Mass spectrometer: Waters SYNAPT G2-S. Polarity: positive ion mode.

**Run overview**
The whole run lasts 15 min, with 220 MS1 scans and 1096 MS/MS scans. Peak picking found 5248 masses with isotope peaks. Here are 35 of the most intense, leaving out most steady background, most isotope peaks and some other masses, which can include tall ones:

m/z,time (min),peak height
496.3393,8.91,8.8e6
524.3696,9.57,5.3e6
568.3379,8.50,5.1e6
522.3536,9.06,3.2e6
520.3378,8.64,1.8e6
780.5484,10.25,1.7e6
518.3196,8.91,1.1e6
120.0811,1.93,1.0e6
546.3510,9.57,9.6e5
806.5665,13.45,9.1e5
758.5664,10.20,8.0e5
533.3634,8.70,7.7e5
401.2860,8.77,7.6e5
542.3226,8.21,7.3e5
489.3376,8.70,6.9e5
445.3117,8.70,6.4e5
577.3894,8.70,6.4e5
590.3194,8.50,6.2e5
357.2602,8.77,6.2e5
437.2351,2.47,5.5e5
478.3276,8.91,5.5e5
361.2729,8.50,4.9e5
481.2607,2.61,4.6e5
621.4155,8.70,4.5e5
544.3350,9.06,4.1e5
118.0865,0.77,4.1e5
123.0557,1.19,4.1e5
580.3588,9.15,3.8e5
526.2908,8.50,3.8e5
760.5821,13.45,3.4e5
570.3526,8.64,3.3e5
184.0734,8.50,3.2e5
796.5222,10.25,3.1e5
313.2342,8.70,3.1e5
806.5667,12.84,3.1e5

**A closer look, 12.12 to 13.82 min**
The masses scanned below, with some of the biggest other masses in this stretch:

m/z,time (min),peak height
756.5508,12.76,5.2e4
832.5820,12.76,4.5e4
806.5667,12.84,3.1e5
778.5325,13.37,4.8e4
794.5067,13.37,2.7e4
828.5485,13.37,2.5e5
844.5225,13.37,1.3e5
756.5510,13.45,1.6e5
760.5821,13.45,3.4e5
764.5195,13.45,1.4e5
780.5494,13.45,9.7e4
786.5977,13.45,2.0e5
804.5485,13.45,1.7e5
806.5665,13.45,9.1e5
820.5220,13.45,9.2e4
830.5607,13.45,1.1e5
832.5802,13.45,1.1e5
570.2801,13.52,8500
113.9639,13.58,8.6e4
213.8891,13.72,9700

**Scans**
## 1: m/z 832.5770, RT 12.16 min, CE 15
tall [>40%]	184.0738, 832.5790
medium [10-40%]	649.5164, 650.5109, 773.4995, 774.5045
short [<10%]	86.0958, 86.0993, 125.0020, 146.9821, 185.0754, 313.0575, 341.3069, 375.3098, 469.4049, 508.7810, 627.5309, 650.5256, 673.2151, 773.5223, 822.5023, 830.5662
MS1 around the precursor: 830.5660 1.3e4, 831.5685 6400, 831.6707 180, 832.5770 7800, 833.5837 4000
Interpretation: Best ion formula, uncertain: C46H84NNaO8P+. (p = 0.61). Likely class: Glycerophospholipids.
Annotated peaks: 86.0958 C5H12N+ | 341.3069 C21H41O3+ | 774.5045 C42H74NNaO8P+ (loss of C4H10) | 832.5790 C46H84NNaO8P+ precursor

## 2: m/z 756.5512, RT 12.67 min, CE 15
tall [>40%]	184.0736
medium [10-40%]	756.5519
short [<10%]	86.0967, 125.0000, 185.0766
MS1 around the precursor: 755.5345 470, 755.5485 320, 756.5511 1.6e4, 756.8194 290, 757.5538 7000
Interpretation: [M+H]+ of PC 34:3, C42H78NO8P (rule-based lipid annotation). Sum composition; the individual chains are not resolved.
Annotated peaks: 86.0967 C5H12N+ | 125.0000 C2H6O4P+ | 184.0736 C5H15NO4P+ | 756.5519 C42H79NO8P+ precursor

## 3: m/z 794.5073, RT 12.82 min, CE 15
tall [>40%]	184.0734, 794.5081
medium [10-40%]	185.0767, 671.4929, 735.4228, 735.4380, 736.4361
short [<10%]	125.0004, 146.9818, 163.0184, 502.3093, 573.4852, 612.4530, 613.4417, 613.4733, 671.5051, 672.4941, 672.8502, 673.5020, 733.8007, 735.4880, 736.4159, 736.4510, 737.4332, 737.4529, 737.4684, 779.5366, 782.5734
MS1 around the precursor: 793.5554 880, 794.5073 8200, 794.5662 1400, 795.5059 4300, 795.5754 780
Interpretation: Likely the lipid PC 34:3 (C42H78NO8P, [M+K]+). Another ion of the same compound would help confirm this. (p = 0.74).
Annotated peaks: 502.3093 C24H50KNO5P+ | 573.4852 C37H65O4+ | 735.4380 C39H69KO8P+ (loss of C3H9N) | 736.4361 C38H68KNO8P+ (loss of C4H10) | 737.4529 C39H71KO8P+ (loss of C3H7N) | 794.5081 C42H78KNO8P+ precursor

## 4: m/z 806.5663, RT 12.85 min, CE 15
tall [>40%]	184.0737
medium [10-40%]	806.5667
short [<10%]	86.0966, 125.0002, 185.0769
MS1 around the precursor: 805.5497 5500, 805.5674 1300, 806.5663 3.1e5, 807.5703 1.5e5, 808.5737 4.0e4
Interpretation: Lipid PC 38:6 (C46H80NO8P, [M+H]+); chains and positions are not fixed. (p = 0.97).
Annotated peaks: 86.0966 C5H12N+ | 125.0002 C2H6O4P+ | 184.0737 C5H15NO4P+ | 806.5667 C46H81NO8P+ precursor

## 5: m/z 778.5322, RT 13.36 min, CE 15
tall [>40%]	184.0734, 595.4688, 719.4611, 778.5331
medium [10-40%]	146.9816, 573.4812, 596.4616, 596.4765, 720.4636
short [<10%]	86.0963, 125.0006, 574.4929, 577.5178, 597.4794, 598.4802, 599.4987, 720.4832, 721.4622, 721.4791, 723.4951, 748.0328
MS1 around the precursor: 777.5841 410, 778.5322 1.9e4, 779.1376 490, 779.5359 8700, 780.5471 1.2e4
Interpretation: This mass peaks at the same time as that of scan 3, and together they fit one molecule, C42H78NO8P, as [M+K]+ there and [M+Na]+ here. That would make the ion C42H78NNaO8P+.
Annotated peaks: 146.9816 C2H5NaO4P+ | 719.4611 C39H69NaO8P+ (loss of C3H9N) | 778.5331 C42H78NNaO8P+ precursor

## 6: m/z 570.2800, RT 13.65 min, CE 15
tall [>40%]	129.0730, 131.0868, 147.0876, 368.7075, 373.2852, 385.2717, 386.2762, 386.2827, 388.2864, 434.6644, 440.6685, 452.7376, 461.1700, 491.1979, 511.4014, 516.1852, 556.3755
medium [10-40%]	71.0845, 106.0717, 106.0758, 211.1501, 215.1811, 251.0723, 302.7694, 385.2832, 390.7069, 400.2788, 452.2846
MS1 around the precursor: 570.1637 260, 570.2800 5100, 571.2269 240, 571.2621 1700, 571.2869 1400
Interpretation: Best ion formula, uncertain: C28H45NO9P+. The call may need more than this one scan. Some main peaks are unassigned, so the spectrum may be mixed.

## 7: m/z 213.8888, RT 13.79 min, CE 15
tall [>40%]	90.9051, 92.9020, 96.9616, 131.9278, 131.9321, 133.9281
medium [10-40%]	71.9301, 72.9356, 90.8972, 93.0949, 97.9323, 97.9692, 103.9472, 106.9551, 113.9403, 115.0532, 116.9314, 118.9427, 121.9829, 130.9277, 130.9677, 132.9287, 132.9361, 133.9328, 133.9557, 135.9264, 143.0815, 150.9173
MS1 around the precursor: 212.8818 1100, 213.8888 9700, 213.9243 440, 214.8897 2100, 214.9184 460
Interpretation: Mass differences fit SO3 to 133.9328.

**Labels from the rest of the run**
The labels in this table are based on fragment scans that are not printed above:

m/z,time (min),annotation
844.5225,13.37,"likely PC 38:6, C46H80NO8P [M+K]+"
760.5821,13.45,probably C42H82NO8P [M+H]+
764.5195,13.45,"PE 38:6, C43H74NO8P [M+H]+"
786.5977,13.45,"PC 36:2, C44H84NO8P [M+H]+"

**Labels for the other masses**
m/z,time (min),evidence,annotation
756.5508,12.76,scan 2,"PC 34:3, C42H78NO8P [M+H]+"
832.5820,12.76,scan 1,tentatively C46H84NNaO8P+
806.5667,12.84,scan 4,"PC 38:6, C46H80NO8P [M+H]+"
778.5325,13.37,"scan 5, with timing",probably [M+Na]+ of the molecule that gives 794.5067 (likely PC 34:3)
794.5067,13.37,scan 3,"likely PC 34:3, C42H78NO8P [M+K]+"
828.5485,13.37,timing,probably [M+Na]+ of the molecule that gives 844.5225 (likely PC 38:6)
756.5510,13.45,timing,probably [M+H]+ of the molecule that gives 794.5067 (likely PC 34:3)
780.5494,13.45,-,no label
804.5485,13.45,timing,probably [M+2Na-H]+ of the molecule that gives 760.5821 (C42H82NO8P)
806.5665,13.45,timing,probably [M+H]+ of the molecule that gives 844.5225 (likely PC 38:6)
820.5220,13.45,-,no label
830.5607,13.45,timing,probably [M+2Na-H]+ of the molecule that gives 786.5977 (PC 36:2)
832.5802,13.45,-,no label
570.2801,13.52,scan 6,tentatively C28H45NO9P+ (the spectrum may be mixed)
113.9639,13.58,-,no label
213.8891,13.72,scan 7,no label

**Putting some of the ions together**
- At 13.37 min, 3 masses probably come from one molecule, likely PC 34:3 (C42H78NO8P): 794.5067 [M+K]+, 756.5510 [M+H]+ and 778.5325 [M+Na]+.
- At 13.37 min, 3 masses probably come from one molecule, likely PC 38:6 (C46H80NO8P): 844.5225 [M+K]+, 806.5665 [M+H]+ and 828.5485 [M+Na]+.
- At 13.45 min, 2 masses probably come from one molecule, PC 36:2 (C44H84NO8P): 786.5977 [M+H]+ and 830.5607 [M+2Na-H]+.
- At 13.45 min, 2 masses probably come from one molecule, C42H82NO8P: 760.5821 [M+H]+ and 804.5485 [M+2Na-H]+.